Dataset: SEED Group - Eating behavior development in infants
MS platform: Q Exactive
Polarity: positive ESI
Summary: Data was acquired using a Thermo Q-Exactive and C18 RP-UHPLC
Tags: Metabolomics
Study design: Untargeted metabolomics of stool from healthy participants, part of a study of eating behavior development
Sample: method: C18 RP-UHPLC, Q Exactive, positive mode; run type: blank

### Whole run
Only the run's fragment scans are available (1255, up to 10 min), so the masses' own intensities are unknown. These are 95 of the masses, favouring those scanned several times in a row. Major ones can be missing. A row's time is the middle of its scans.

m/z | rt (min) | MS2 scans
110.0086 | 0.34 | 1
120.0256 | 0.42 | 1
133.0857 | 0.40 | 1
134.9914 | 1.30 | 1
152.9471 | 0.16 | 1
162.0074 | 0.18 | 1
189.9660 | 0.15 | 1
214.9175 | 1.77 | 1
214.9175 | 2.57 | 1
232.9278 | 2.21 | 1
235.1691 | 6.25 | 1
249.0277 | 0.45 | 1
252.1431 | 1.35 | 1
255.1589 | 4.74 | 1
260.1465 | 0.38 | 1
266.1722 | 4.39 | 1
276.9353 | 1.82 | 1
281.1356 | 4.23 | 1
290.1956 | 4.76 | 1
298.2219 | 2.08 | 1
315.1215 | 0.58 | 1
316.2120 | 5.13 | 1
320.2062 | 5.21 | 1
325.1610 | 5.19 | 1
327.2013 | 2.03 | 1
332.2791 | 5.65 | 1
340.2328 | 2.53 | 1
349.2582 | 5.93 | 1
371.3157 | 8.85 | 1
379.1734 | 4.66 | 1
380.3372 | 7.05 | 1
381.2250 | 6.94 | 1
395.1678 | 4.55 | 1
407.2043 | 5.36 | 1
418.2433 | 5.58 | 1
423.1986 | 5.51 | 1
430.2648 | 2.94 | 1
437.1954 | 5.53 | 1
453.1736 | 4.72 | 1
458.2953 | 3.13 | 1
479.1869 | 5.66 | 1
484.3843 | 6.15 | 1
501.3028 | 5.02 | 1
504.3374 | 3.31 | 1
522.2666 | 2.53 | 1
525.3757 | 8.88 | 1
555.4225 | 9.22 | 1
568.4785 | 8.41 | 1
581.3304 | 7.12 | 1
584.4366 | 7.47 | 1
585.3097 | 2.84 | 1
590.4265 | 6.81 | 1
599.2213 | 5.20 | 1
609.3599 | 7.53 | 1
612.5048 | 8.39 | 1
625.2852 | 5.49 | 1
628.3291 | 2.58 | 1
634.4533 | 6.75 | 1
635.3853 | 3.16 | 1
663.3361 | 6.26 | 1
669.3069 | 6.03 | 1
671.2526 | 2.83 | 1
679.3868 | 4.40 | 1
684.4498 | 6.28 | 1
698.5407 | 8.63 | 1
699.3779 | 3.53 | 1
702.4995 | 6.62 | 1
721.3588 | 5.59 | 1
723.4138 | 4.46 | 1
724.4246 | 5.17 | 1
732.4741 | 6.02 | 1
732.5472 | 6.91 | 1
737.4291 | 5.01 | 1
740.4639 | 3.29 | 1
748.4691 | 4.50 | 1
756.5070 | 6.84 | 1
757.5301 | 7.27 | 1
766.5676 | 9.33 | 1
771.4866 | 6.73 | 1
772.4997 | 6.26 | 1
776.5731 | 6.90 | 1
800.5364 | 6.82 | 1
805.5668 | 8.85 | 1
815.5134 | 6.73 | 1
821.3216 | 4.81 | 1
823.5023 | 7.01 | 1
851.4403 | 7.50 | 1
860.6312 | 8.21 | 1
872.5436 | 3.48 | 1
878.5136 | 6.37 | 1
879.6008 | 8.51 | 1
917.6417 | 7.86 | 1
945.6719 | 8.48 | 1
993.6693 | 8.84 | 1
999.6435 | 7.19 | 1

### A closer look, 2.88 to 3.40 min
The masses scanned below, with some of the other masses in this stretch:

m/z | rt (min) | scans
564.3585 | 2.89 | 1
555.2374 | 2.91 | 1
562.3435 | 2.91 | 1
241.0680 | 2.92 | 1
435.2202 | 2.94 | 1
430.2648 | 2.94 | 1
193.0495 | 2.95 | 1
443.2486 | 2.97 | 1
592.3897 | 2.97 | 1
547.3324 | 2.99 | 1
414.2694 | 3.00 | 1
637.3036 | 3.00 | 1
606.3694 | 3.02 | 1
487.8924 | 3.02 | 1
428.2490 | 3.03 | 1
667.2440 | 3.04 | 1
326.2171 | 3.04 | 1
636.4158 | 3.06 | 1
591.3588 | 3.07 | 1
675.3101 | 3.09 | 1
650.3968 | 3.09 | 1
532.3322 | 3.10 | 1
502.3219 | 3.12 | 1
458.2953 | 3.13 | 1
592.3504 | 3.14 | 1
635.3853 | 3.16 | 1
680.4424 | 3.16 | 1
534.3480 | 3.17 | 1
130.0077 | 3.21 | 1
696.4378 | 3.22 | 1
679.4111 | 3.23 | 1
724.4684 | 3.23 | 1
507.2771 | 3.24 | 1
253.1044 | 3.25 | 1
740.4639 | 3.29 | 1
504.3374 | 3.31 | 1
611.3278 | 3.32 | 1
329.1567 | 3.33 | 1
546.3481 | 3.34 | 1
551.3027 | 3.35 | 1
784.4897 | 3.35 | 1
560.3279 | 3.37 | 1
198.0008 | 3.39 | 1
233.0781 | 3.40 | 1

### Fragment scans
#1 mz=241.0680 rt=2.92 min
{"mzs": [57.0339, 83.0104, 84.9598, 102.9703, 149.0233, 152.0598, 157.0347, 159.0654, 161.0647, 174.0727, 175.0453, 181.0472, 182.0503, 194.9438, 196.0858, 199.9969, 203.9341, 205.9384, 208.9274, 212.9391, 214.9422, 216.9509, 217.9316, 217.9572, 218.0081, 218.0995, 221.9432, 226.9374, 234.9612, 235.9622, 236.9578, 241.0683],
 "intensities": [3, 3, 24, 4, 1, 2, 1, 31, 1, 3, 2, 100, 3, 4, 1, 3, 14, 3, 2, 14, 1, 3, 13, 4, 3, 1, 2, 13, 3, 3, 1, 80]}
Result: C9H14NaO6+; most likely C9H14O6 as [M+Na]+. No structure assigned.
Annotated peaks: m/z 159.0654 C7H11O4+ (loss of C2H3NaO2) | m/z 181.0472 C7H10NaO4+ (loss of C2H4O2) | m/z 241.0683 C9H14NaO6+ (precursor)
Ranked candidates for C9H14O6 [M+Na]+: triacetin, CC(=O)OCC(COC(C)=O)OC(C)=O: 0.41 | 1,1-diacetyloxypropan-2-yl acetate, CC(=O)OC(C)C(OC(C)=O)OC(C)=O: 0.03 | other: 0.56

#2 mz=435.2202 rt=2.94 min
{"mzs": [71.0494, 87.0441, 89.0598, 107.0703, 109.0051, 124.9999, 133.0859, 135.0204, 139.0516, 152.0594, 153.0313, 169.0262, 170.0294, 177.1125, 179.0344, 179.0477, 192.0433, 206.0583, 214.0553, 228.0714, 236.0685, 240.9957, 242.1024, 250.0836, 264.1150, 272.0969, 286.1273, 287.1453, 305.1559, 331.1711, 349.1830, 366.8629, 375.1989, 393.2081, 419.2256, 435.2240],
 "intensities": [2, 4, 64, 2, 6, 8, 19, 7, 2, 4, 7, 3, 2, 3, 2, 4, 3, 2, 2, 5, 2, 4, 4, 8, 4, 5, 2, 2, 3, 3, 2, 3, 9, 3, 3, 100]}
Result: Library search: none. Formula: undetermined. Neutral losses: C2H4O2 to 375.1989. Low-mass fragments fit 89.0598 C4H9O2+, 87.0441 C4H7O2+.

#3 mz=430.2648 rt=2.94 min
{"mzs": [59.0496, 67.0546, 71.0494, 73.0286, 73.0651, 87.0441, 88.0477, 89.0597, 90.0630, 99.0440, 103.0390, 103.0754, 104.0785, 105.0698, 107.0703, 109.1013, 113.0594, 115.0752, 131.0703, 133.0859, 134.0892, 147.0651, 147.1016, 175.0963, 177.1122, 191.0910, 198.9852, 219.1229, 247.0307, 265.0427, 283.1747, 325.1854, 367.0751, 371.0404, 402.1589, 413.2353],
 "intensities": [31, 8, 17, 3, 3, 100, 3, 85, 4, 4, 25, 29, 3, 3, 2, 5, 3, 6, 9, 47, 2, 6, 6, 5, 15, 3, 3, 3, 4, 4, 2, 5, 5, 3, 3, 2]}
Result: [M+NH4]+ of C18H36O10; best candidate, uncertain: CCOC(=O)COCCOCCOCCOCCOCCOCCOCCO.
Annotated peaks: m/z 59.0496 C3H7O+ | m/z 67.0546 C5H7+ | m/z 71.0494 C4H7O+ | m/z 87.0441 C4H7O2+ | m/z 89.0597 C4H9O2+ | m/z 99.0440 C5H7O2+ | m/z 103.0390 C4H7O3+ | m/z 103.0754 C5H11O2+ | m/z 109.1013 C8H13+ | m/z 115.0752 C6H11O2+ | m/z 131.0703 C6H11O3+ | m/z 147.0651 C6H11O4+ | m/z 147.1016 C7H15O3+ | m/z 175.0963 C8H15O4+ | m/z 325.1854 C14H29O8+ (loss of C4H11NO2)
Ranked candidates for C18H36O10 [M+NH4]+: CCOC(=O)COCCOCCOCCOCCOCCOCCOCCO: 0.64 | COC(=O)CCOCCOCCOCCOCCOCCOCCOCCO: 0.05 | other: 0.31

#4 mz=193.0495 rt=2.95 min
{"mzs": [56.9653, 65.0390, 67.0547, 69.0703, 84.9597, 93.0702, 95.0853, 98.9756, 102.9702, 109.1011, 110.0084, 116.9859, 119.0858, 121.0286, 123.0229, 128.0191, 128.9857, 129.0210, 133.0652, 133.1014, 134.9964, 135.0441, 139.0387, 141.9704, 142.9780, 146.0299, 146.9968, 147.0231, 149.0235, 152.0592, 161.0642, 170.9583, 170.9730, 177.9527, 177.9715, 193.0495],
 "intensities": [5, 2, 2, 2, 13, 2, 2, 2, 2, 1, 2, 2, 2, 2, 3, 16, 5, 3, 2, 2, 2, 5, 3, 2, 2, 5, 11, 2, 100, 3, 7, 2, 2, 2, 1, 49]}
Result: C10H9O4+; most likely C10H8O4 as [M+H]+. No structure assigned. This scan alone may not settle the call.
Annotated peaks: m/z 135.0441 C8H7O2+ (loss of C2H2O2) | m/z 149.0235 C8H5O3+ (loss of C2H4O) | m/z 193.0495 C10H9O4+ (precursor)

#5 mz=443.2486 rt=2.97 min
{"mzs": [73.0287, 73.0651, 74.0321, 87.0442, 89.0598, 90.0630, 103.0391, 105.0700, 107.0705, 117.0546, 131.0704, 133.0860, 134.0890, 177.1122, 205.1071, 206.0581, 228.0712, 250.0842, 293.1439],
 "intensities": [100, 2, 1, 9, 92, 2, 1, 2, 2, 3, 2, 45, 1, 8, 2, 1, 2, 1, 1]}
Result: C19H39O11+; most likely C19H38O11 as [M+H]+. No structure assigned.
Annotated peaks: m/z 73.0287 C3H5O2+ | m/z 87.0442 C4H7O2+ | m/z 89.0598 C4H9O2+
Ranked candidates for C19H38O11 [M+H]+: O=COCCOCCOCCOCCOCCOCCOCCOCCOCCO (in silico): 0.17 | O=C(O)CCOCCOCCOCCOCCOCCOCCOCCOCCO: 0.05 | other: 0.78

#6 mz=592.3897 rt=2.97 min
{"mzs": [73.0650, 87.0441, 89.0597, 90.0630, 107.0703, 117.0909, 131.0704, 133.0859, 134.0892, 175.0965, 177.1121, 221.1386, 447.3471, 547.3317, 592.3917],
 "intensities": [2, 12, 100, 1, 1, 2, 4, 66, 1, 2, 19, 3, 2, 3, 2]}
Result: C26H58NO13+; most likely C26H54O13 as [M+NH4]+. No structure assigned. Likely class: Organooxygen compounds.
Annotated peaks: m/z 87.0441 C4H7O2+ | m/z 89.0597 C4H9O2+ | m/z 592.3917 C26H58NO13+ (precursor)
Ranked candidates for C26H54O13 [M+NH4]+: CCOCCOCCOCCOCCOCCOCCOCCOCCOCCOCCOCCOCCO: 0.43 | OCCOCCOCCOCCOCCOCCCCOCCOCCOCCOCCOCCOCCO: 0.05 | other: 0.52

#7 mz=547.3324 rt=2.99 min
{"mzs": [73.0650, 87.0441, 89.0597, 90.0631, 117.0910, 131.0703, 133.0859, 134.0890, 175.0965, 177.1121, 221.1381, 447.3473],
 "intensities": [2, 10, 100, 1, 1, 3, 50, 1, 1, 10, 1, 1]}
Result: Likely dodecaethylene glycol, OCCOCCOCCOCCOCCOCCOCCOCCOCCOCCOCCOCCO (C24H50O13, [M+H]+). Likely class: Organooxygen compounds.
Annotated peaks: m/z 87.0441 C4H7O2+ | m/z 89.0597 C4H9O2+ from *CCOCCO
Ranked candidates for C24H50O13 [M+H]+: dodecaethylene glycol, OCCOCCOCCOCCOCCOCCOCCOCCOCCOCCOCCOCCO: 0.84 | other: 0.16

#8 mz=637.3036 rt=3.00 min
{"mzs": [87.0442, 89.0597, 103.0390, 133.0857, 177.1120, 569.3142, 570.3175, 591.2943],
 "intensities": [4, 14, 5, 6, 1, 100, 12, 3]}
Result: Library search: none. Tentative formulas, best first: C33H49O10S+, score 0.33. Low-mass fragments fit 89.0597 C4H9O2+.

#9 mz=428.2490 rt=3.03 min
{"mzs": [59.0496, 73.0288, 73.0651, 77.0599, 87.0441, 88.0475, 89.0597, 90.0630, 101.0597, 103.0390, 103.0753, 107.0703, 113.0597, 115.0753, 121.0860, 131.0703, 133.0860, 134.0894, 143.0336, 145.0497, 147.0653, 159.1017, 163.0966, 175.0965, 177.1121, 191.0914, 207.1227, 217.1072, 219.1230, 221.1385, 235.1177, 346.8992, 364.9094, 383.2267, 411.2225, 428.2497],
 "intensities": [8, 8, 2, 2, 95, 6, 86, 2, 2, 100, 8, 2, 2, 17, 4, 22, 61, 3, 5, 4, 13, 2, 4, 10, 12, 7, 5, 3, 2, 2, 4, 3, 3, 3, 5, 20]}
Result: C18H38NO10+; most likely C18H34O10 as [M+NH4]+. No structure assigned.
Annotated peaks: m/z 59.0496 C3H7O+ | m/z 73.0288 C3H5O2+ | m/z 87.0441 C4H7O2+ | m/z 89.0597 C4H9O2+ | m/z 103.0390 C4H7O3+ | m/z 103.0753 C5H11O2+ | m/z 115.0753 C6H11O2+ | m/z 131.0703 C6H11O3+ | m/z 143.0336 C6H7O4+ | m/z 145.0497 C6H9O4+ | m/z 147.0653 C6H11O4+ | m/z 163.0966 C7H15O4+ | m/z 175.0965 C8H15O4+ | m/z 191.0914 C8H15O5+ | m/z 207.1227 C9H19O5+ | m/z 235.1177 C10H19O6+ (loss of C8H19NO4) | m/z 411.2225 C18H35O10+ (loss of NH3) | m/z 428.2497 C18H38NO10+ (precursor)
Ranked candidates for C18H34O10 [M+NH4]+: O=C1COCCOCCOCCOCCOCCOCCOCCOCCO1 (in silico): 0.19 | other: 0.81

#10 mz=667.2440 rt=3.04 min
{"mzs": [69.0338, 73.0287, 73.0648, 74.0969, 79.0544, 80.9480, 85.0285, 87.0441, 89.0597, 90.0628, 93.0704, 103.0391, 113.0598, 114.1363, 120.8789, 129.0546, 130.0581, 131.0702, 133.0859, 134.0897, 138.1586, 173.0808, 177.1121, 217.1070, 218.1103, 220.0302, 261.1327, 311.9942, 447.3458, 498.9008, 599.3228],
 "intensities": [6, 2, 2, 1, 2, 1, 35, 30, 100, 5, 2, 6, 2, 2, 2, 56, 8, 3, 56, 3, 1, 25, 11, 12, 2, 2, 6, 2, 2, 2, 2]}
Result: Best formula C28H42O18 as [M+H]+; not identified further.
Annotated peaks: m/z 69.0338 C4H5O+ | m/z 85.0285 C4H5O2+ | m/z 87.0441 C4H7O2+ | m/z 89.0597 C4H9O2+ | m/z 103.0391 C4H7O3+ | m/z 129.0546 C6H9O3+ | m/z 173.0808 C8H13O4+ | m/z 217.1070 C10H17O5+ | m/z 261.1327 C12H21O6+

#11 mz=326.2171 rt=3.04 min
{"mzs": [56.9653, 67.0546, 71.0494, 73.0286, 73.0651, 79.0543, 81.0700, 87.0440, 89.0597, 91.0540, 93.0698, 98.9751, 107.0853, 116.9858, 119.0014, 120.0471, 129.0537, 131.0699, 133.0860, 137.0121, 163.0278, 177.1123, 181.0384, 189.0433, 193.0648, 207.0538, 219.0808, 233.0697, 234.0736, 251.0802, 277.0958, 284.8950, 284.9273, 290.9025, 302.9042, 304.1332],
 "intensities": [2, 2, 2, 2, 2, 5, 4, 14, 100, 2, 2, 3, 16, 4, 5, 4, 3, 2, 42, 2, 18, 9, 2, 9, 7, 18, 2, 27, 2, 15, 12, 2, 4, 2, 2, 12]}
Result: Ion formula probably C14H32NO7+.
Annotated peaks: m/z 79.0543 C6H7+ | m/z 81.0700 C6H9+ | m/z 87.0440 C4H7O2+ | m/z 89.0597 C4H9O2+ | m/z 107.0853 C8H11+

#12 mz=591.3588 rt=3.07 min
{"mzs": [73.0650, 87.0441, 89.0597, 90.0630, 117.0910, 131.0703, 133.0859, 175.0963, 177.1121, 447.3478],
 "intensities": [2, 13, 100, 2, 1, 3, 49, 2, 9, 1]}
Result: Putatively HO-PEG13-OH (C26H54O14, [M+H]+): OCCOCCOCCOCCOCCOCCOCCOCCOCCOCCOCCOCCOCCO.
Annotated peaks: m/z 87.0441 C4H7O2+ | m/z 89.0597 C4H9O2+ from *CCOCCO | m/z 117.0910 C6H13O2+ | m/z 131.0703 C6H11O3+ | m/z 175.0963 C8H15O4+

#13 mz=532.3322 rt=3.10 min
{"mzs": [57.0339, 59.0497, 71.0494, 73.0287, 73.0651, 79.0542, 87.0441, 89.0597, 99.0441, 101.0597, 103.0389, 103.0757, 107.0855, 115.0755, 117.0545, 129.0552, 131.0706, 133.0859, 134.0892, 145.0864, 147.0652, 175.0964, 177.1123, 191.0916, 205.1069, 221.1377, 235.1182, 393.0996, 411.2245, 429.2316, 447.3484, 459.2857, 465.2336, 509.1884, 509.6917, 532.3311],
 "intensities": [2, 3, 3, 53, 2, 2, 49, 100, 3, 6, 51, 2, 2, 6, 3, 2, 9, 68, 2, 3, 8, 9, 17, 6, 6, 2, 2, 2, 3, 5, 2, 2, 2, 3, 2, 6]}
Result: C23H50NO12+; most likely C23H46O12 as [M+NH4]+. No structure assigned.
Annotated peaks: m/z 73.0287 C3H5O2+ | m/z 87.0441 C4H7O2+ | m/z 89.0597 C4H9O2+ | m/z 101.0597 C5H9O2+ | m/z 103.0389 C4H7O3+ | m/z 115.0755 C6H11O2+ | m/z 131.0706 C6H11O3+ | m/z 147.0652 C6H11O4+ | m/z 175.0964 C8H15O4+ | m/z 191.0916 C8H15O5+ | m/z 205.1069 C9H17O5+ | m/z 429.2316 C18H37O11+ (loss of C5H13NO) | m/z 532.3311 C23H50NO12+ (precursor)
Ranked candidates for C23H46O12 [M+NH4]+: CCOC(=O)CCOCCOCCOCCOCCOCCOCCOCCOCCOCCO: 0.12 | OCCOCCOCCOCCOCCOCCOCCOCCOCCOCCOCC1CO1: 0.09 | COCCOCCOCCOCCOCCOCCOCCOCCOCCOCCC(=O)OC: 0.04 | other: 0.75

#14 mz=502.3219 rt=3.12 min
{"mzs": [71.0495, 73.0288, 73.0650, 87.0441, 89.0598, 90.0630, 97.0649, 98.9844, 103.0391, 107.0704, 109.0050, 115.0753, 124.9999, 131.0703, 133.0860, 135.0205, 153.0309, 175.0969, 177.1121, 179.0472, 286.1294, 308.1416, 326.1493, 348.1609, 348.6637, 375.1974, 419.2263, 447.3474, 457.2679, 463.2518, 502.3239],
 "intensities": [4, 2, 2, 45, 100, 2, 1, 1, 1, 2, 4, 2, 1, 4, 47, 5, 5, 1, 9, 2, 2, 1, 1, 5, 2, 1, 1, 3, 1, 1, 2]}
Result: The ion is C22H48NO11+. Likely class: Organooxygen compounds.
Annotated peaks: m/z 87.0441 C4H7O2+ | m/z 89.0598 C4H9O2+ | m/z 131.0703 C6H11O3+ | m/z 502.3239 C22H48NO11+ (precursor)
Ranked candidates: NCCOCCOCCOCCOCCOCCOCCOCCOCCOCCOCCO as [M+H]+: 0.24 | C=COCCOCCOCCOCCOCCOCCOCCOCCOCCOCCO as [M+NH4]+: 0.16 | CC(C)(C)OC(=O)COCCOCCOCCOCCOCCOCCOCCOCCO as [M+NH4]+: 0.04 | CCOCCOCCOCCOCCOCCOCCOCCOCCOCCOC(C)=O as [M+NH4]+: 0.04 | CCOCCOCCOCCOCCOCCOCCOCCOCCOCCC(=O)OC as [M+NH4]+: 0.03 | other: 0.49

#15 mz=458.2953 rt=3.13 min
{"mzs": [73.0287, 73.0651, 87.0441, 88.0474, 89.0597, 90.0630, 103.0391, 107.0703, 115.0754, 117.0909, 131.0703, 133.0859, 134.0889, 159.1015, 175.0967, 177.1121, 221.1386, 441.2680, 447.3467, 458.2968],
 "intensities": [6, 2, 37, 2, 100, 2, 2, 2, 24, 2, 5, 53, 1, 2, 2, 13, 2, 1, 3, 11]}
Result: C20H44NO10+; most likely C20H40O10 as [M+NH4]+. No structure assigned. Likely class: Organooxygen compounds.
Annotated peaks: m/z 73.0287 C3H5O2+ | m/z 87.0441 C4H7O2+ | m/z 89.0597 C4H9O2+ | m/z 115.0754 C6H11O2+ | m/z 131.0703 C6H11O3+ | m/z 458.2968 C20H44NO10+ (precursor)
Ranked candidates: 1,4,7,10,13,16,19,22,25,28-decaoxacyclotriacontane, C1COCCOCCOCCOCCOCCOCCOCCOCCOCCO1 as [M+NH4]+: 0.15 | NCCOCCOCCOCCOCCOCCOCCOCCOCCOCCO as [M+H]+: 0.11 | C=COCCOCCOCCOCCOCCOCCOCCOCCOCCO as [M+NH4]+ (in silico): 0.08 | other: 0.66

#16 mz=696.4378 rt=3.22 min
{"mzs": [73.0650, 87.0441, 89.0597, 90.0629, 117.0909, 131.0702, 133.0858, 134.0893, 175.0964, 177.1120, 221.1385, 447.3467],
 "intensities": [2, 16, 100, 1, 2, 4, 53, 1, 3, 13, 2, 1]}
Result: [M+NH4]+ of C30H62O16; best candidate, uncertain: HO-PEG15-OH, OCCOCCOCCOCCOCCOCCOCCOCCOCCOCCOCCOCCOCCOCCOCCO. Likely class: Organooxygen compounds.
Annotated peaks: m/z 87.0441 C4H7O2+ | m/z 89.0597 C4H9O2+ | m/z 131.0702 C6H11O3+
Ranked candidates for C30H62O16 [M+NH4]+: HO-PEG15-OH, OCCOCCOCCOCCOCCOCCOCCOCCOCCOCCOCCOCCOCCOCCOCCO: 0.67 | other: 0.33

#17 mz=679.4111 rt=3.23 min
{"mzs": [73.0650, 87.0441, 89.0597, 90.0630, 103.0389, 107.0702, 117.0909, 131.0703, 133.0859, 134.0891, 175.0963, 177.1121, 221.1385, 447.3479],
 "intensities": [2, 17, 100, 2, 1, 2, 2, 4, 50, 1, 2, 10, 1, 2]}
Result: Elutes with scan 16, and the two masses fit one molecule, C30H62O16, as [M+NH4]+ there and [M+H]+ here. Likely HO-PEG15-OH, OCCOCCOCCOCCOCCOCCOCCOCCOCCOCCOCCOCCOCCOCCOCCO (C30H62O16, [M+H]+). Likely class: Organooxygen compounds.
Annotated peaks: m/z 87.0441 C4H7O2+ | m/z 89.0597 C4H9O2+ from *CCOCCO
Ranked candidates for C30H62O16 [M+H]+: HO-PEG15-OH, OCCOCCOCCOCCOCCOCCOCCOCCOCCOCCOCCOCCOCCOCCOCCO: 0.86 | other: 0.14

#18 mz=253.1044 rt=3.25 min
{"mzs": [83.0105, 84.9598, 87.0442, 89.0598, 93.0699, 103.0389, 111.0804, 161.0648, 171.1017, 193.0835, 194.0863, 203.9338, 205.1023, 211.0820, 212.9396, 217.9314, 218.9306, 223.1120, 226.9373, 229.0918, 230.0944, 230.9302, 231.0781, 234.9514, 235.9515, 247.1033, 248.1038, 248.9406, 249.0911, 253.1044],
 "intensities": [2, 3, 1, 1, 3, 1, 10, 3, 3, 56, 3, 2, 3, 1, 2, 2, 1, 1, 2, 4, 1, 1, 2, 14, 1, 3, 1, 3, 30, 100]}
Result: C11H18NaO5+; most likely C11H18O5 as [M+Na]+. No structure assigned.
Annotated peaks: m/z 93.0699 C7H9+ (loss of C4H9NaO5) | m/z 111.0804 C7H11O+ (loss of C4H7NaO4) | m/z 171.1017 C9H15O3+ (loss of C2H3NaO2) | m/z 193.0835 C9H14NaO3+ (loss of C2H4O2) | m/z 253.1044 C11H18NaO5+ (precursor)

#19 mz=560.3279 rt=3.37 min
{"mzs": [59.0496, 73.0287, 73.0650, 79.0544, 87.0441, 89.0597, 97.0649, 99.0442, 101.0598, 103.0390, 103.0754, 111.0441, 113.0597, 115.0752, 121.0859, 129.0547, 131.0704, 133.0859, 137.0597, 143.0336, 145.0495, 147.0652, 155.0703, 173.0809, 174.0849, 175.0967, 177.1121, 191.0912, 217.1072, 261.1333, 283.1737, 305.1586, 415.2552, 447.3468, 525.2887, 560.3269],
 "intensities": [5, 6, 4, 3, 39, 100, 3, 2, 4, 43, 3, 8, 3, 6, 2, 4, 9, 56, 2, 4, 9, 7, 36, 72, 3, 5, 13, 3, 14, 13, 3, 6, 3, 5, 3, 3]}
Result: Tentatively O=C(O)CCCCC(=O)OCCOCCOCCOCCOCCOCCOCCOCCOCCO or a related isomer (C24H46O13, [M+NH4]+).
Annotated peaks: m/z 59.0496 C3H7O+ | m/z 73.0287 C3H5O2+ | m/z 73.0650 C4H9O+ | m/z 87.0441 C4H7O2+ | m/z 89.0597 C4H9O2+ | m/z 103.0390 C4H7O3+ | m/z 111.0441 C6H7O2+ | m/z 115.0752 C6H11O2+ | m/z 131.0704 C6H11O3+ | m/z 143.0336 C6H7O4+ | m/z 145.0495 C6H9O4+ | m/z 147.0652 C6H11O4+ | m/z 155.0703 C8H11O3+ | m/z 173.0809 C8H13O4+ | m/z 175.0967 C8H15O4+ | m/z 217.1072 C10H17O5+ | m/z 261.1333 C12H21O6+ | m/z 305.1586 C14H25O7+ | m/z 560.3269 C24H50NO13+ (precursor)
Ranked candidates for C24H46O13 [M+NH4]+: O=C(O)CCCCC(=O)OCCOCCOCCOCCOCCOCCOCCOCCOCCO: 0.42 | other: 0.58

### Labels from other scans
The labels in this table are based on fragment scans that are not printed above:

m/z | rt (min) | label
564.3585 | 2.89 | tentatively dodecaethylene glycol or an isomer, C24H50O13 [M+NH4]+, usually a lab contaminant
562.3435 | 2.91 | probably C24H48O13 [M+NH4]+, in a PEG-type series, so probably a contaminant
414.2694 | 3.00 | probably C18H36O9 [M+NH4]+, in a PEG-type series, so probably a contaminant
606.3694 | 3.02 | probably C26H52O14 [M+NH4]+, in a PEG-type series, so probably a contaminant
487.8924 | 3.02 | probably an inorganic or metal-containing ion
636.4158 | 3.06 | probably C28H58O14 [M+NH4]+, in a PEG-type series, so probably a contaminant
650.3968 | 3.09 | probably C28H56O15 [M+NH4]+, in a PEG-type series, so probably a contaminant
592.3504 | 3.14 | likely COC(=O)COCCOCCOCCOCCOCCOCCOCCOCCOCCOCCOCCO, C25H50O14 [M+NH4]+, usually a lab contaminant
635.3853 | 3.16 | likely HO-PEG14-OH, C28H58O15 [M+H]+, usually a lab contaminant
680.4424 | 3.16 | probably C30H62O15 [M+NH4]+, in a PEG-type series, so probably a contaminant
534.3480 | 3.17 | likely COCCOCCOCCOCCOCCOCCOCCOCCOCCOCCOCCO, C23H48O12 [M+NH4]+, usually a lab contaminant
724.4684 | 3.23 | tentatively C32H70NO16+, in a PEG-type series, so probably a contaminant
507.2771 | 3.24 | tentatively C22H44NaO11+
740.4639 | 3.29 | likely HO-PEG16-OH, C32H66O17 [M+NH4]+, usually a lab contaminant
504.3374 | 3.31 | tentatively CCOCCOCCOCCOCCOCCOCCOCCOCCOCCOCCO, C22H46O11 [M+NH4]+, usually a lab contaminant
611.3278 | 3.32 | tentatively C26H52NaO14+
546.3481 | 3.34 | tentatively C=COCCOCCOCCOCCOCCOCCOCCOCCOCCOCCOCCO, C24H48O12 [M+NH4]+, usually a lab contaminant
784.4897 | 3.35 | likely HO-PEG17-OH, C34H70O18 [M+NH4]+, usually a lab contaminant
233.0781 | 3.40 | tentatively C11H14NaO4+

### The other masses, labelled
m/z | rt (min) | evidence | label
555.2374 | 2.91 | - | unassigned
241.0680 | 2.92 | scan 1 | probably C9H14O6 [M+Na]+
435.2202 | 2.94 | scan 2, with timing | probably [M+Na]+ of the molecule that gives 430.2648 (tentatively CCOC(=O)COCCOCCOCCOCCOCCOCCOCCO), usually a lab contaminant
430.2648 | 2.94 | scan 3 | tentatively CCOC(=O)COCCOCCOCCOCCOCCOCCOCCO, C18H36O10 [M+NH4]+, usually a lab contaminant
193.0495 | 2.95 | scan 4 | probably C10H8O4 [M+H]+
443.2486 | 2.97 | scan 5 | probably C19H38O11 [M+H]+
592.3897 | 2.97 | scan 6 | probably C26H54O13 [M+NH4]+, in a PEG-type series, so probably a contaminant
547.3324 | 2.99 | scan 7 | likely dodecaethylene glycol, C24H50O13 [M+H]+, usually a lab contaminant
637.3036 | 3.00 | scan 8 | unassigned
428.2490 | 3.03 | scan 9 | probably C18H34O10 [M+NH4]+
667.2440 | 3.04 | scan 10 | probably C28H42O18 [M+H]+
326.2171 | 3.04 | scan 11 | tentatively C14H32NO7+, in a PEG-type series, so probably a contaminant
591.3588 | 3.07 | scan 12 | putatively HO-PEG13-OH, C26H54O14 [M+H]+, usually a lab contaminant
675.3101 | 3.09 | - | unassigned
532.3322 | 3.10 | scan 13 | probably C23H46O12 [M+NH4]+
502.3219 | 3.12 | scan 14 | C22H48NO11+, in a PEG-type series, so probably a contaminant
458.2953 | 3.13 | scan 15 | probably C20H40O10 [M+NH4]+, in a PEG-type series, so probably a contaminant
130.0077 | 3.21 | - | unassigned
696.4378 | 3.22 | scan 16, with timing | probably [M+NH4]+ of the molecule that gives 679.4111 (likely HO-PEG15-OH), usually a lab contaminant
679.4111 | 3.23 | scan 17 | likely HO-PEG15-OH, C30H62O16 [M+H]+, usually a lab contaminant
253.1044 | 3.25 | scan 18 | probably C11H18O5 [M+Na]+
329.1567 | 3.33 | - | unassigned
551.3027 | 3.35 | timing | probably [M+Na]+ of the molecule that gives 546.3481 (tentatively C=COCCOCCOCCOCCOCCOCCOCCOCCOCCOCCOCCO), usually a lab contaminant
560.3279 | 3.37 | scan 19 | tentatively O=C(O)CCCCC(=O)OCCOCCOCCOCCOCCOCCOCCOCCOCCO or an isomer, C24H46O13 [M+NH4]+, usually a lab contaminant
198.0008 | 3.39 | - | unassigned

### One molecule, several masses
- At 2.94 min, 2 masses probably come from one molecule, tentatively CCOC(=O)COCCOCCOCCOCCOCCOCCOCCO (C18H36O10), usually a lab contaminant: 430.2648 [M+NH4]+ and 435.2202 [M+Na]+.
- At 3.23 min, 2 masses probably come from one molecule, likely HO-PEG15-OH (C30H62O16), usually a lab contaminant: 679.4111 [M+H]+ and 696.4378 [M+NH4]+.
- At 3.34 min, 2 masses probably come from one molecule, tentatively C=COCCOCCOCCOCCOCCOCCOCCOCCOCCOCCOCCO (C24H48O12), usually a lab contaminant: 546.3481 [M+NH4]+ and 551.3027 [M+Na]+.